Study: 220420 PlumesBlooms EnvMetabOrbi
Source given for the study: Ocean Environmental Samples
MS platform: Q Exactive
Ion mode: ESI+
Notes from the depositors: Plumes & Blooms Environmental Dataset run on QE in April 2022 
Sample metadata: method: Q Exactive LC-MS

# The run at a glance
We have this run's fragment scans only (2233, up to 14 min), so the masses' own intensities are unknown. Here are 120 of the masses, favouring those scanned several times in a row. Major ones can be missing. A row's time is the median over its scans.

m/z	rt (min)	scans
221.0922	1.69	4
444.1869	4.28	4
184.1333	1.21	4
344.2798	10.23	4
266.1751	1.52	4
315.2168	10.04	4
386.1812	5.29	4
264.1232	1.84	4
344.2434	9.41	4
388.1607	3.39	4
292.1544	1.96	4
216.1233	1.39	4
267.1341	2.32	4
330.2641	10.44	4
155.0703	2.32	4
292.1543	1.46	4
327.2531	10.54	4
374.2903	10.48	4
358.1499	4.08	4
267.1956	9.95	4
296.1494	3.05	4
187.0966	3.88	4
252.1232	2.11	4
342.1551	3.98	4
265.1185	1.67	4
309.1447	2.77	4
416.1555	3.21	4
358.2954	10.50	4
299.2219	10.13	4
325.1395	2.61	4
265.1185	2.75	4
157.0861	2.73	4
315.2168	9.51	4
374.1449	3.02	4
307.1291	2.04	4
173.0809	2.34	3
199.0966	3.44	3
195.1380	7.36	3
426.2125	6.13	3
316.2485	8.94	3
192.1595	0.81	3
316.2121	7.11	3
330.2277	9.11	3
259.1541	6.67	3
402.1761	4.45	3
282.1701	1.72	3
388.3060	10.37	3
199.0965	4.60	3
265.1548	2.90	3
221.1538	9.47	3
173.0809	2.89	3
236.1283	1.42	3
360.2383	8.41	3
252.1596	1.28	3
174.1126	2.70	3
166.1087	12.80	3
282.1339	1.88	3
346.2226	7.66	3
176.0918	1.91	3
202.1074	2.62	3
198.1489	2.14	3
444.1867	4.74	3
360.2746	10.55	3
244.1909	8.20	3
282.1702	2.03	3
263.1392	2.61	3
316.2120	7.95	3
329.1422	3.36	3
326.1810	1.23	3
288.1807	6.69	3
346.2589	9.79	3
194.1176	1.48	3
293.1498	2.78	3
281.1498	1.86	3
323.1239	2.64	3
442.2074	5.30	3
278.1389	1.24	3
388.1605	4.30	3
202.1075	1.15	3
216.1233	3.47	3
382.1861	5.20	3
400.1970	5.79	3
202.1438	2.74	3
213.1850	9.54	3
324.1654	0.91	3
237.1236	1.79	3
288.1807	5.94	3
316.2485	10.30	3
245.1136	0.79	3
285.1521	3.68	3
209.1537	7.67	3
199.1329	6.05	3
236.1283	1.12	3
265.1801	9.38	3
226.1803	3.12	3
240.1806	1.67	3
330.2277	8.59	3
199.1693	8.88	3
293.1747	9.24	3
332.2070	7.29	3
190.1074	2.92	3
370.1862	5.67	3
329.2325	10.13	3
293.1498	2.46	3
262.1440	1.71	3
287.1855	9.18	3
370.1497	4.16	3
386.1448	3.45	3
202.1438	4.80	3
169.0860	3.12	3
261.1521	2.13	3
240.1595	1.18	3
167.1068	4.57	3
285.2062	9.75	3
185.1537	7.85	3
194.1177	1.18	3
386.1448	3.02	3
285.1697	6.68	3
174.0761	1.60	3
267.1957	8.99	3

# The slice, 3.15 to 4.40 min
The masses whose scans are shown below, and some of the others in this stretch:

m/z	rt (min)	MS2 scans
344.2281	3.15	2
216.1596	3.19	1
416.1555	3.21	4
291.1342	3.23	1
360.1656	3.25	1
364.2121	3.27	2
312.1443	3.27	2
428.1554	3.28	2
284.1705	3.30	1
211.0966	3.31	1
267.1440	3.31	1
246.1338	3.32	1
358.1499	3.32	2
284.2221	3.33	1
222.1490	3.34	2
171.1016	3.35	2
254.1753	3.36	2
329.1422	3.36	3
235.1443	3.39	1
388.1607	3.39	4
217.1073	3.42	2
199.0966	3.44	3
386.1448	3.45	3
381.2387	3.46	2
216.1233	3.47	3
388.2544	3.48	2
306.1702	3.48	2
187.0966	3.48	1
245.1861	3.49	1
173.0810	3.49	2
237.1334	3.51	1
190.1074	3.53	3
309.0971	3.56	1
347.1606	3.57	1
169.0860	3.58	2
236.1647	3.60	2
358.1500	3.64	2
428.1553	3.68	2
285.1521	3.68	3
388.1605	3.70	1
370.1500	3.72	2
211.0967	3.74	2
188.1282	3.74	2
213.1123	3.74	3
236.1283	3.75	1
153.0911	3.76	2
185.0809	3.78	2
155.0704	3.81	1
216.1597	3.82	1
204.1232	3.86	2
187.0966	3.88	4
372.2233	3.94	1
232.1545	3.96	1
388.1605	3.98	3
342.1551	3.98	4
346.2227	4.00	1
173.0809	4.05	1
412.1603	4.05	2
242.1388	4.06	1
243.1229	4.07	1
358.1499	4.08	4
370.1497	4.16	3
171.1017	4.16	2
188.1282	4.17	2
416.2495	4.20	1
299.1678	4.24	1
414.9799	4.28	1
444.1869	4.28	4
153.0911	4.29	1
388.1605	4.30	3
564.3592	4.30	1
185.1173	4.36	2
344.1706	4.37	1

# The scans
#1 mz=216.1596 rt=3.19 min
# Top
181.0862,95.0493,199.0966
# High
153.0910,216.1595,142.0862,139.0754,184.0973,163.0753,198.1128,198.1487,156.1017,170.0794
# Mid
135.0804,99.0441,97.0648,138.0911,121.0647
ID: Tentative composition C11H22NO3+.
Peak formulas, by exact mass:
  95.0493: C6H7O+
  97.0648: C6H9O+ loss of C5H13NO2
  99.0441: C5H7O2+ loss of C6H15NO
  121.0647: C8H9O+
  135.0804: C9H11O+
  139.0754: C8H11O2+
  153.0910: C9H13O2+
  156.1017: C8H14NO2+ loss of C3H8O
  198.1487: C11H20NO2+ loss of H2O
  216.1595: C11H22NO3+ precursor

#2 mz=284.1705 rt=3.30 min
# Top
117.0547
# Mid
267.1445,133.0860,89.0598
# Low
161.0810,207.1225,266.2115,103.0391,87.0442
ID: [M+NH4]+ of C11H22O7; best candidate, uncertain: COC(=O)COCCOCCOCCOCCO.
Peak formulas, by exact mass:
  89.0598: C4H9O2+ loss of C7H17NO5
  117.0547: C5H9O3+
  133.0860: C6H13O3+ loss of C5H13NO4
  267.1445: C11H23O7+ loss of NH3
Possible structures for C11H22O7 [M+NH4]+ (probability):
  COC(=O)COCCOCCOCCOCCO: 0.69
  none of these: 0.31

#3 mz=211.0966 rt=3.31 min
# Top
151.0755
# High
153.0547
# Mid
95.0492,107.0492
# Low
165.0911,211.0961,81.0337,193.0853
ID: The ion is C11H15O4+.
Peak formulas, by exact mass:
  95.0492: C6H7O+ loss of C5H8O3
  107.0492: C7H7O+ loss of C4H8O3
  151.0755: C9H11O2+ loss of C2H4O2
  153.0547: C8H9O3+ loss of C3H6O
  165.0911: C10H13O2+ loss of CH2O2
  211.0961: C11H15O4+ precursor

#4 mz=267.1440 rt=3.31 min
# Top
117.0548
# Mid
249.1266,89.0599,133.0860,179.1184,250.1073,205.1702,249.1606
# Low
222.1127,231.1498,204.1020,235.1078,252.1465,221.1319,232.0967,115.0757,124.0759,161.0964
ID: Elutes with scan 2, and together they fit one molecule, C11H22O7, as [M+NH4]+ there and [M+H]+ here. The ion is then C11H23O7+.
Peak formulas, by exact mass:
  89.0599: C4H9O2+ loss of C7H14O5
  115.0757: C6H11O2+ loss of C5H12O5
  117.0548: C5H9O3+ loss of C6H14O4
  133.0860: C6H13O3+ loss of C5H10O4

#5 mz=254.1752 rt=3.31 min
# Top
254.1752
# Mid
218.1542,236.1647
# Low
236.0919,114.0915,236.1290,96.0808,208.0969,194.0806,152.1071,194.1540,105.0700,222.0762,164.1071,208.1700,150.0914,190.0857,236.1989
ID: C14H24NO3+; most likely C14H23NO3 as [M+H]+. No structure assigned.
Peak formulas, by exact mass:
  96.0808: C6H10N+ loss of C8H14O3
  105.0700: C8H9+ loss of C6H15NO3
  114.0915: C6H12NO+ loss of C8H12O2
  150.0914: C9H12NO+ loss of C5H12O2
  152.1071: C9H14NO+ loss of C5H10O2
  164.1071: C10H14NO+ loss of C4H10O2
  194.1540: C12H20NO+ loss of C2H4O2
  208.1700: C13H22NO+ loss of CH2O2
  218.1542: C14H20NO+ loss of 2 H2O
  236.1647: C14H22NO2+ loss of H2O
  254.1752: C14H24NO3+ precursor

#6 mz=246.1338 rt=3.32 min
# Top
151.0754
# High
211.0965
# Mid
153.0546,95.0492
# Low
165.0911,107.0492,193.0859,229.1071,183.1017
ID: C11H20NO5+; most likely C11H16O5 as [M+NH4]+. No structure assigned.
Peak formulas, by exact mass:
  95.0492: C6H7O+ loss of C5H13NO4
  107.0492: C7H7O+
  151.0754: C9H11O2+
  153.0546: C8H9O3+
  165.0911: C10H13O2+
  193.0859: C11H13O3+ loss of 2 H2O + NH3
  211.0965: C11H15O4+ loss of H2O + NH3
Possible structures for C11H16O5 [M+NH4]+ (probability):
  4,7,10-trioxoundecanoic acid, CC(=O)CCC(=O)CCC(=O)CCC(=O)O: 0.33
  none of these: 0.67

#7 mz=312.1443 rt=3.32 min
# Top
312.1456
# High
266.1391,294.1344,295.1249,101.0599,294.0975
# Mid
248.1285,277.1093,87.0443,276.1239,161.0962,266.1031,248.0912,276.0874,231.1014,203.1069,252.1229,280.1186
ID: C15H22NO6+; most likely C15H21NO6 as [M+H]+. No structure assigned.
Peak formulas, by exact mass:
  87.0443: C4H7O2+
  101.0599: C5H9O2+
  161.0962: C11H13O+ loss of C4H9NO5
  203.1069: C13H15O2+ loss of C2H7NO4
  231.1014: C14H15O3+
  248.0912: C13H14NO4+
  248.1285: C14H18NO3+ loss of CH2O2 + H2O
  252.1229: C13H18NO4+ loss of C2H4O2
  266.1031: C13H16NO5+ loss of C2H6O
  266.1391: C14H20NO4+ loss of CH2O2
  276.1239: C15H18NO4+ loss of 2 H2O
  280.1186: C14H18NO5+ loss of CH4O
  294.1344: C15H20NO5+ loss of H2O
  312.1456: C15H22NO6+ precursor
Possible structures for C15H21NO6 [M+H]+ (probability):
  Domoic acid, CC(=CC=CC(C)C(=O)O)C1CNC(C(=O)O)C1CC(=O)O: 0.13
  none of these: 0.87

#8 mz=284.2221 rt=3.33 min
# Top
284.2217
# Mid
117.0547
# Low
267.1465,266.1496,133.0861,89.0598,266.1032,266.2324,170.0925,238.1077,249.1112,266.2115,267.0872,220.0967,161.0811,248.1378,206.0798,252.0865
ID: The ion is C16H30NO3+. Another ion of the same compound would help confirm this.
Peak formulas, by exact mass:
  117.0547: C5H9O3+ loss of C11H21N
  266.2115: C16H28NO2+ loss of H2O
  284.2217: C16H30NO3+ precursor

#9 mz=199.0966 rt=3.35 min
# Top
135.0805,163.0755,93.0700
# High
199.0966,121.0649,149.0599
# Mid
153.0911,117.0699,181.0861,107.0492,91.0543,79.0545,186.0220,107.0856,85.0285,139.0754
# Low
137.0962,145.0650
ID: The ion is C10H15O4+.
Peak formulas, by exact mass:
  79.0545: C6H7+ loss of C4H8O4
  85.0285: C4H5O2+ loss of C6H10O2
  91.0543: C7H7+ loss of C3H8O4
  93.0700: C7H9+ loss of C3H6O4
  107.0492: C7H7O+ loss of C3H8O3
  107.0856: C8H11+ loss of C2H4O4
  117.0699: C9H9+
  121.0649: C8H9O+ loss of C2H6O3
  135.0805: C9H11O+ loss of CH2O2 + H2O
  137.0962: C9H13O+ loss of CH2O3
  139.0754: C8H11O2+ loss of C2H4O2
  145.0650: C10H9O+ loss of 3 H2O
  149.0599: C9H9O2+
  153.0911: C9H13O2+ loss of CH2O2
  163.0755: C10H11O2+ loss of 2 H2O
  181.0861: C10H13O3+ loss of H2O
  199.0966: C10H15O4+ precursor

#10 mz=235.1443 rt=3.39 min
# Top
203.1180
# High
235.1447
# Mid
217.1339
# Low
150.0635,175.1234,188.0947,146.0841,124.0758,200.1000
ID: C13H19N2O2+; most likely C13H18N2O2 as [M+H]+. No structure assigned.
Peak formulas, by exact mass:
  175.1234: C11H15N2+ loss of C2H4O2
  203.1180: C12H15N2O+ loss of CH4O
  217.1339: C13H17N2O+ loss of H2O
  235.1447: C13H19N2O2+ precursor

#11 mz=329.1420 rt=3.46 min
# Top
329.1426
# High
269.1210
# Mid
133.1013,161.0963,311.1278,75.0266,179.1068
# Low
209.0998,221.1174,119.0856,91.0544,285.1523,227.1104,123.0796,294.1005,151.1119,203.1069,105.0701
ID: Precursor ion composition C16H25O5S+; no structure assigned.
Peak formulas, by exact mass:
  75.0266: C3H7S+
  91.0544: C7H7+
  105.0701: C8H9+
  119.0856: C9H11+
  123.0796: C8H11O+
  133.1013: C10H13+ loss of C6H12O5S
  151.1119: C10H15O+ loss of C6H10O4S
  161.0963: C11H13O+ loss of C5H12O4S
  179.1068: C11H15O2+ loss of C5H10O3S
  203.1069: C13H15O2+
  209.0998: C12H17OS+ loss of C4H8O4
  221.1174: C13H17O3+ loss of C3H8O2S
  227.1104: C12H19O2S+ loss of C4H6O3
  269.1210: C14H21O3S+ loss of C2H4O2
  285.1523: C15H25O3S+ loss of CO2
  329.1426: C16H25O5S+ precursor

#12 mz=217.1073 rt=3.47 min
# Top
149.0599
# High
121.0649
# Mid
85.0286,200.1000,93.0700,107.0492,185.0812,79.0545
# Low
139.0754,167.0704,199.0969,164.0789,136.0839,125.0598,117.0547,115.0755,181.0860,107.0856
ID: The ion is C10H17O5+.
Peak formulas, by exact mass:
  79.0545: C6H7+ loss of C4H10O5
  85.0286: C4H5O2+ loss of C6H12O3
  93.0700: C7H9+ loss of C3H8O5
  107.0492: C7H7O+
  117.0547: C5H9O3+ loss of C5H8O2
  121.0649: C8H9O+
  125.0598: C7H9O2+ loss of C3H8O3
  139.0754: C8H11O2+ loss of C2H6O3
  149.0599: C9H9O2+
  167.0704: C9H11O3+
  185.0812: C9H13O4+ loss of CH4O
  199.0969: C10H15O4+ loss of H2O

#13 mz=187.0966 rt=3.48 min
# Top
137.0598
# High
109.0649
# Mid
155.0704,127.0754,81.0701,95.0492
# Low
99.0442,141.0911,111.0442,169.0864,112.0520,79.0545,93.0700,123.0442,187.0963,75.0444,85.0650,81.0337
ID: C9H15O4+; most likely C9H14O4 as [M+H]+. No structure assigned.
Peak formulas, by exact mass:
  81.0701: C6H9+ loss of C3H6O4
  95.0492: C6H7O+ loss of C3H8O3
  99.0442: C5H7O2+ loss of C4H8O2
  109.0649: C7H9O+ loss of C2H6O3
  127.0754: C7H11O2+ loss of C2H4O2
  137.0598: C8H9O2+
  141.0911: C8H13O2+ loss of CH2O2
  155.0704: C8H11O3+ loss of CH4O
  187.0963: C9H15O4+ precursor

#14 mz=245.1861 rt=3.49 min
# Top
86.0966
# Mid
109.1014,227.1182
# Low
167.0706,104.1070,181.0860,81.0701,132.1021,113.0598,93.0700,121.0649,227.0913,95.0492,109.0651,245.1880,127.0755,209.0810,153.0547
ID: C12H25N2O3+; most likely C12H24N2O3 as [M+H]+. No structure assigned. Class: Carboxylic acids and derivatives.
Peak formulas, by exact mass:
  81.0701: C6H9+ loss of C6H16N2O3
  86.0966: C5H12N+ loss of C7H13NO3
  93.0700: C7H9+
  95.0492: C6H7O+
  104.1070: C5H14NO+ loss of C7H11NO2
  109.0651: C7H9O+
  109.1014: C8H13+ loss of C4H12N2O3
  113.0598: C6H9O2+ loss of C6H16N2O
  121.0649: C8H9O+
  127.0755: C7H11O2+ loss of C5H14N2O
  132.1021: C6H14NO2+ loss of C6H11NO
  245.1880: C12H25N2O3+ precursor

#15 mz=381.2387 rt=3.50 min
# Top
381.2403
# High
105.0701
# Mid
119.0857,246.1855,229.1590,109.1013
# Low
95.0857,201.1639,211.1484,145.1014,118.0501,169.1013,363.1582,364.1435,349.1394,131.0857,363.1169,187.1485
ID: Tentative composition C20H33N2O5+. Another ion of the same compound would help confirm this.
Peak formulas, by exact mass:
  95.0857: C7H11+
  105.0701: C8H9+
  109.1013: C8H13+
  118.0501: C4H8NO3+
  119.0857: C9H11+
  131.0857: C10H11+
  145.1014: C11H13+
  169.1013: C13H13+
  187.1485: C14H19+ loss of C6H14N2O5
  201.1639: C15H21+ loss of C5H12N2O5
  229.1590: C16H21O+ loss of C4H12N2O4
  246.1855: C16H24NO+ loss of C4H9NO4
  381.2403: C20H33N2O5+ precursor

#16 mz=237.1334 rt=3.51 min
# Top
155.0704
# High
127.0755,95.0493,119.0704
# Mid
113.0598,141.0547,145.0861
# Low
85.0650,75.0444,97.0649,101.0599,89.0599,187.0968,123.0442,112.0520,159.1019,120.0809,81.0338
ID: C10H21O6+; most likely C10H20O6 as [M+H]+. No structure assigned.
Peak formulas, by exact mass:
  75.0444: C3H7O2+ loss of C7H14O4
  85.0650: C5H9O+ loss of C5H12O5
  89.0599: C4H9O2+ loss of C6H12O4
  95.0493: C6H7O+
  97.0649: C6H9O+
  101.0599: C5H9O2+ loss of C5H12O4
  113.0598: C6H9O2+
  119.0704: C5H11O3+ loss of C5H10O3
  123.0442: C7H7O2+
  127.0755: C7H11O2+
  141.0547: C7H9O3+
  145.0861: C7H13O3+ loss of C3H8O3
  155.0704: C8H11O3+
  159.1019: C8H15O3+ loss of C2H6O3
  187.0968: C9H15O4+

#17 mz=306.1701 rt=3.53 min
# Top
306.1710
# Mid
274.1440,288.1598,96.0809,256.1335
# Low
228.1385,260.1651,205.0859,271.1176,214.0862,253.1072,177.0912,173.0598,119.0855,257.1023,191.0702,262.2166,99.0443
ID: C17H24NO4+; most likely C17H23NO4 as [M+H]+. No structure assigned.
Peak formulas, by exact mass:
  96.0809: C6H10N+
  99.0443: C5H7O2+
  119.0855: C9H11+ loss of C8H13NO4
  173.0598: C11H9O2+ loss of C6H15NO2
  177.0912: C11H13O2+ loss of C6H11NO2
  191.0702: C11H11O3+ loss of C6H13NO
  205.0859: C12H13O3+ loss of C5H11NO
  228.1385: C15H18NO+ loss of C2H6O3
  256.1335: C16H18NO2+
  260.1651: C16H22NO2+ loss of CH2O2
  274.1440: C16H20NO3+ loss of CH4O
  288.1598: C17H22NO3+ loss of H2O
  306.1710: C17H24NO4+ precursor

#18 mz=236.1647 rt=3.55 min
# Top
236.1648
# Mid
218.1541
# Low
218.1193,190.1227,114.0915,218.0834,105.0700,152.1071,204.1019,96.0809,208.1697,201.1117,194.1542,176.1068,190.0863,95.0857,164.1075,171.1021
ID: The ion is C14H22NO2+.
Peak formulas, by exact mass:
  96.0809: C6H10N+ loss of C8H12O2
  105.0700: C8H9+ loss of C6H13NO2
  114.0915: C6H12NO+ loss of C8H10O
  152.1071: C9H14NO+ loss of C5H8O
  190.1227: C12H16NO+ loss of C2H6O
  194.1542: C12H20NO+ loss of C2H2O
  208.1697: C13H22NO+ loss of CO
  218.1541: C14H20NO+ loss of H2O
  236.1648: C14H22NO2+ precursor

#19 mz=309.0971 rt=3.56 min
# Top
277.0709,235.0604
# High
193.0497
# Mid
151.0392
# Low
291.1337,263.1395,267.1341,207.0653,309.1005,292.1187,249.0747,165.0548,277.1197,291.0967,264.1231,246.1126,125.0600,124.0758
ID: C15H17O7+; most likely C15H16O7 as [M+H]+. No structure assigned.
Peak formulas, by exact mass:
  151.0392: C8H7O3+ loss of C7H10O4
  165.0548: C9H9O3+ loss of C6H8O4
  193.0497: C10H9O4+ loss of C5H8O3
  207.0653: C11H11O4+ loss of C4H6O3
  235.0604: C12H11O5+ loss of C3H6O2
  277.0709: C14H13O6+ loss of CH4O
  309.1005: C15H17O7+ precursor

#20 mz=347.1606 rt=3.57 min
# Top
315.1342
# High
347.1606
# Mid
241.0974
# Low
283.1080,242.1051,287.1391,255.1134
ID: [M+H]+ of C18H22N2O5; a weak lead is COc1cc(-c2nc3c(n2O)C(=O)CC(C)(C)C3)cc(OC)c1OC or something close to it.
Peak formulas, by exact mass:
  241.0974: C14H13N2O2+ loss of C4H10O3
  283.1080: C16H15N2O3+
  315.1342: C17H19N2O4+ loss of CH4O
  347.1606: C18H23N2O5+ precursor

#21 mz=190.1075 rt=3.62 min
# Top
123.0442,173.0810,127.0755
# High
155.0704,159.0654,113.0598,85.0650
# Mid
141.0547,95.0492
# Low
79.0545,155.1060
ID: C8H16NO4+; most likely C8H12O4 as [M+NH4]+. No structure assigned.
Peak formulas, by exact mass:
  79.0545: C6H7+
  85.0650: C5H9O+ loss of C3H7NO3
  95.0492: C6H7O+
  113.0598: C6H9O2+ loss of C2H7NO2
  123.0442: C7H7O2+
  127.0755: C7H11O2+ loss of CH5NO2
  141.0547: C7H9O3+
  155.0704: C8H11O3+ loss of H2O + NH3
  159.0654: C7H11O4+ loss of CH5N
  173.0810: C8H13O4+ loss of NH3
Possible structures for C8H12O4 [M+NH4]+ (probability):
  methyl 5,5-dimethyl-2-oxooxolane-3-carboxylate, COC(=O)C1CC(C)(C)OC1=O: 0.13
  methyl (2R,3R)-2,3-dimethyl-5-oxooxolane-2-carboxylate, COC(=O)C1(C)OC(=O)CC1C: 0.03
  none of these: 0.84

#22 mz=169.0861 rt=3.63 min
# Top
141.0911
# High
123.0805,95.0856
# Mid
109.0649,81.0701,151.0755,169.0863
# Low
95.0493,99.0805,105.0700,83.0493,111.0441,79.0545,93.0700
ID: The ion is C9H13O3+.
Peak formulas, by exact mass:
  81.0701: C6H9+ loss of C3H4O3
  95.0493: C6H7O+ loss of C3H6O2
  95.0856: C7H11+ loss of C2H2O3
  99.0805: C6H11O+ loss of C3H2O2
  109.0649: C7H9O+ loss of C2H4O2
  123.0805: C8H11O+ loss of CH2O2
  141.0911: C8H13O2+ loss of CO
  151.0755: C9H11O2+ loss of H2O
  169.0863: C9H13O3+ precursor

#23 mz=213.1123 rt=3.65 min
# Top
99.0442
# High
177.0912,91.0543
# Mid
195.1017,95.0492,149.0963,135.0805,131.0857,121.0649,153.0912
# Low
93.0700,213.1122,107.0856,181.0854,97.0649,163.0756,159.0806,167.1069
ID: The ion is C11H17O4+.
Peak formulas, by exact mass:
  91.0543: C7H7+ loss of C4H10O4
  93.0700: C7H9+ loss of C4H8O4
  95.0492: C6H7O+ loss of C5H10O3
  97.0649: C6H9O+ loss of C5H8O3
  99.0442: C5H7O2+ loss of C6H10O2
  107.0856: C8H11+ loss of C3H6O4
  121.0649: C8H9O+ loss of C3H8O3
  131.0857: C10H11+
  135.0805: C9H11O+ loss of C2H6O3
  149.0963: C10H13O+ loss of CH2O2 + H2O
  153.0912: C9H13O2+ loss of C2H4O2
  159.0806: C11H11O+ loss of 3 H2O
  163.0756: C10H11O2+
  167.1069: C10H15O2+ loss of CH2O2
  177.0912: C11H13O2+ loss of 2 H2O
  181.0854: C10H13O3+ loss of CH4O
  195.1017: C11H15O3+ loss of H2O
  213.1122: C11H17O4+ precursor

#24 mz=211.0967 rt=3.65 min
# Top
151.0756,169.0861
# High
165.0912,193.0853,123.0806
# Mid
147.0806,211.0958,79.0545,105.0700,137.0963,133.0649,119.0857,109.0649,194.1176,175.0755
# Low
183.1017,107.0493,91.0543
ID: The ion is C11H15O4+.
Peak formulas, by exact mass:
  79.0545: C6H7+ loss of C5H8O4
  91.0543: C7H7+ loss of C4H8O4
  105.0700: C8H9+ loss of C3H6O4
  107.0493: C7H7O+ loss of C4H8O3
  109.0649: C7H9O+ loss of C4H6O3
  119.0857: C9H11+ loss of C2H4O4
  123.0806: C8H11O+ loss of C3H4O3
  133.0649: C9H9O+ loss of C2H6O3
  137.0963: C9H13O+ loss of C2H2O3
  147.0806: C10H11O+ loss of CH2O2 + H2O
  151.0756: C9H11O2+ loss of C2H4O2
  165.0912: C10H13O2+ loss of CH2O2
  169.0861: C9H13O3+ loss of C2H2O
  175.0755: C11H11O2+ loss of 2 H2O
  183.1017: C10H15O3+ loss of CO
  193.0853: C11H13O3+ loss of H2O
  211.0958: C11H15O4+ precursor

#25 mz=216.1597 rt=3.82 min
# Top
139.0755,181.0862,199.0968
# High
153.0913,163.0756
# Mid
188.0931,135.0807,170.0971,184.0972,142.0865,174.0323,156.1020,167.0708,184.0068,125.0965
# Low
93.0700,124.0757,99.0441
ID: Tentative composition C11H22NO3+. Some main peaks are unassigned, so the spectrum may be mixed.

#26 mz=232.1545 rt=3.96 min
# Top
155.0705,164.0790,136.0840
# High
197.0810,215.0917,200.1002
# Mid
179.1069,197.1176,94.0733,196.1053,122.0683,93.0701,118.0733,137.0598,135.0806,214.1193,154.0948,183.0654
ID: Tentative composition C11H22NO4+. Some main peaks are unassigned, so the spectrum may be mixed.

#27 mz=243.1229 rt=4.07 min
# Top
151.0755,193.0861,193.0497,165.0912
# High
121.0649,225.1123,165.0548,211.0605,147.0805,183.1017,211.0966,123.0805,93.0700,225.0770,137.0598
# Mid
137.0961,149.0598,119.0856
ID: C12H19O5+; most likely C12H18O5 as [M+H]+. No structure assigned.
Peak formulas, by exact mass:
  93.0700: C7H9+ loss of C5H10O5
  119.0856: C9H11+ loss of C3H8O5
  121.0649: C8H9O+ loss of C4H10O4
  123.0805: C8H11O+ loss of C4H8O4
  137.0598: C8H9O2+ loss of C4H10O3
  137.0961: C9H13O+ loss of C3H6O4
  147.0805: C10H11O+
  149.0598: C9H9O2+
  151.0755: C9H11O2+ loss of C3H8O3
  165.0548: C9H9O3+
  165.0912: C10H13O2+ loss of C2H6O3
  183.1017: C10H15O3+ loss of C2H4O2
  193.0861: C11H13O3+
  211.0966: C11H15O4+ loss of CH4O
  225.1123: C12H17O4+ loss of H2O

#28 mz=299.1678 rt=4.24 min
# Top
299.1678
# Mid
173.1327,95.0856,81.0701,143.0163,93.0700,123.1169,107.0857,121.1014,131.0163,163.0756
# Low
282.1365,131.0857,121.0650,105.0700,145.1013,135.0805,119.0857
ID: Tentative composition C16H27O3S+.
Peak formulas, by exact mass:
  81.0701: C6H9+
  93.0700: C7H9+
  95.0856: C7H11+
  105.0700: C8H9+ loss of C8H18O3S
  107.0857: C8H11+ loss of C8H16O3S
  119.0857: C9H11+ loss of C7H16O3S
  121.0650: C8H9O+ loss of C8H18O2S
  121.1014: C9H13+ loss of C7H14O3S
  123.1169: C9H15+ loss of C7H12O3S
  131.0163: C5H7O2S+ loss of C11H20O
  131.0857: C10H11+
  135.0805: C9H11O+ loss of C7H16O2S
  143.0163: C6H7O2S+ loss of C10H20O
  145.1013: C11H13+
  163.0756: C10H11O2+
  173.1327: C13H17+
  299.1678: C16H27O3S+ precursor

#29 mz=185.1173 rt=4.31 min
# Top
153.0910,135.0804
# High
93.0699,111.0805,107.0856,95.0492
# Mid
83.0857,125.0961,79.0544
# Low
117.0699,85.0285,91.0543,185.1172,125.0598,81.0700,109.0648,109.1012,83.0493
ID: A weak lead: FA 9:2;O methyl ester, C10H16O3, [M+H]+.
Peak formulas, by exact mass:
  79.0544: C6H7+ loss of C4H10O3
  83.0857: C6H11+ loss of C4H6O3
  85.0285: C4H5O2+ loss of C6H12O
  91.0543: C7H7+
  93.0699: C7H9+ loss of C3H8O3
  95.0492: C6H7O+ loss of C4H10O2
  107.0856: C8H11+ loss of C2H6O3
  111.0805: C7H11O+ loss of C3H6O2
  117.0699: C9H9+
  125.0598: C7H9O2+ loss of C3H8O
  125.0961: C8H13O+ loss of C2H4O2
  135.0804: C9H11O+
  153.0910: C9H13O2+ loss of CH4O
  185.1172: C10H17O3+ precursor

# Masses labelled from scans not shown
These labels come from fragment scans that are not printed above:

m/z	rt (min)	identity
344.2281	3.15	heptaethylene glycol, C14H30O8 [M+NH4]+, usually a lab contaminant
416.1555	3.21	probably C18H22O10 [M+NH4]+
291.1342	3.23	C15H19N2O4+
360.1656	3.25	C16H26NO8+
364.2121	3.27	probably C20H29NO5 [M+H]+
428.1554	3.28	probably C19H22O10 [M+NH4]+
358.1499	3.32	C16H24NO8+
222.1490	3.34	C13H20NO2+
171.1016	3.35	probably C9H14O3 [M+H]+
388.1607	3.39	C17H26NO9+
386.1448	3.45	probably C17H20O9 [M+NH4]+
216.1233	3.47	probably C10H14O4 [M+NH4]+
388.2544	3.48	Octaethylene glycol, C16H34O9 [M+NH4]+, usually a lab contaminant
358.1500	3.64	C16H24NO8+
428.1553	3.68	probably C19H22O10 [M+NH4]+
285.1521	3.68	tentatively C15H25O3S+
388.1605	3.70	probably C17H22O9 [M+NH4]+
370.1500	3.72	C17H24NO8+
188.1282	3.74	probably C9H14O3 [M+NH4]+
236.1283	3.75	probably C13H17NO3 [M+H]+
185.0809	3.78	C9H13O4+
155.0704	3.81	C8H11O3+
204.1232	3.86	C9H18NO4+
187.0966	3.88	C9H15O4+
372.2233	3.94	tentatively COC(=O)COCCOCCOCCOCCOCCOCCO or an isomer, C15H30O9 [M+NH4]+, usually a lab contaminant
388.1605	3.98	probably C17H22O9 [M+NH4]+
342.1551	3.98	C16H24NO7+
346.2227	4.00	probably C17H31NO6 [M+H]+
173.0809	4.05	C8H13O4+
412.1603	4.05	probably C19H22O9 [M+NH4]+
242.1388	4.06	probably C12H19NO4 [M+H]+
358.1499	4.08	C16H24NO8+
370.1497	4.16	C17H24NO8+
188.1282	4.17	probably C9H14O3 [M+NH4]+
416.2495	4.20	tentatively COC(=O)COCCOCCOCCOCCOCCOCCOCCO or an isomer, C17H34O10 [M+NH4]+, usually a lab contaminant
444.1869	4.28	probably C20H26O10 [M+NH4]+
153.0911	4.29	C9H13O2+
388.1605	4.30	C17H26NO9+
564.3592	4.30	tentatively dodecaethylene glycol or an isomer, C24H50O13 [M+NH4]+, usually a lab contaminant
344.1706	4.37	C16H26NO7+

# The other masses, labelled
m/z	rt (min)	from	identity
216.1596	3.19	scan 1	tentatively C11H22NO3+
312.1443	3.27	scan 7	probably C15H21NO6 [M+H]+
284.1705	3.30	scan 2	tentatively COC(=O)COCCOCCOCCOCCO, C11H22O7 [M+NH4]+, usually a lab contaminant
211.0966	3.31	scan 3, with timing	probably [M+H-H2O]+ of the molecule that gives 246.1338 (C11H16O5)
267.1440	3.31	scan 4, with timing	probably [M+H]+ of the molecule that gives 284.1705 (tentatively COC(=O)COCCOCCOCCOCCO), usually a lab contaminant
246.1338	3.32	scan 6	probably C11H16O5 [M+NH4]+
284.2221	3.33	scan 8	probably C16H30NO3+
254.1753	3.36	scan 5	probably C14H23NO3 [M+H]+
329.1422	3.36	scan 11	C16H25O5S+
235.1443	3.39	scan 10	probably C13H18N2O2 [M+H]+
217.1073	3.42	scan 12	C10H17O5+
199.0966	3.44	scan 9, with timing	probably [M+H]+ of the molecule that gives 216.1233 (C10H14O4)
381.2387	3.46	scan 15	tentatively C20H33N2O5+
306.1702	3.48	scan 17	probably C17H23NO4 [M+H]+
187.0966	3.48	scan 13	probably C9H14O4 [M+H]+
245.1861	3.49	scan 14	probably C12H24N2O3 [M+H]+
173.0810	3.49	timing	probably [M+H]+ of the molecule that gives 190.1074 (C8H12O4)
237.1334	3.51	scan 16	probably C10H20O6 [M+H]+
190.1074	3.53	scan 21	probably C8H12O4 [M+NH4]+
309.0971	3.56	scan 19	probably C15H16O7 [M+H]+
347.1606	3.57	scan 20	tentatively COc1cc(-c2nc3c(n2O)C(=O)CC(C)(C)C3)cc(OC)c1OC or an isomer, C18H22N2O5 [M+H]+
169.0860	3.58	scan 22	C9H13O3+
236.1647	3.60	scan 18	C14H22NO2+
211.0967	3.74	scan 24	C11H15O4+
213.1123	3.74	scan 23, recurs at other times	C11H17O4+ (perhaps background, or a peak's tail)
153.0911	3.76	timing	probably [M+H-H2O]+ of the molecule that gives 188.1282 (C9H14O3)
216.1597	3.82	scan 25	tentatively C11H22NO3+ (the spectrum may be mixed)
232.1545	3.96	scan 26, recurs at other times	tentatively C11H22NO4+ (the spectrum may be mixed) (perhaps background, or a peak's tail)
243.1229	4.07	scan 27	probably C12H18O5 [M+H]+
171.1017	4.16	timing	probably [M+H]+ of the molecule that gives 188.1282 (C9H14O3)
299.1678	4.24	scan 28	tentatively C16H27O3S+
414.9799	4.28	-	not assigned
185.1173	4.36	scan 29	tentatively FA 9:2;O methyl ester, C10H16O3 [M+H]+

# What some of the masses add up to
- At 3.30 min, 2 masses probably come from one molecule, tentatively COC(=O)COCCOCCOCCOCCO (C11H22O7), usually a lab contaminant: 284.1705 [M+NH4]+ and 267.1440 [M+H]+.
- At 3.32 min, 2 masses probably come from one molecule, C11H16O5: 246.1338 [M+NH4]+ and 211.0966 [M+H-H2O]+.
- At 3.47 min, 2 masses probably come from one molecule, C10H14O4: 216.1233 [M+NH4]+ and 199.0966 [M+H]+.
- At 3.53 min, 2 masses probably come from one molecule, C8H12O4: 190.1074 [M+NH4]+ and 173.0810 [M+H]+.
- At 3.74 min, 2 masses probably come from one molecule, C9H14O3: 188.1282 [M+NH4]+ and 153.0911 [M+H-H2O]+.
- At 4.17 min, 2 masses probably come from one molecule, C9H14O3: 188.1282 [M+NH4]+ and 171.1017 [M+H]+.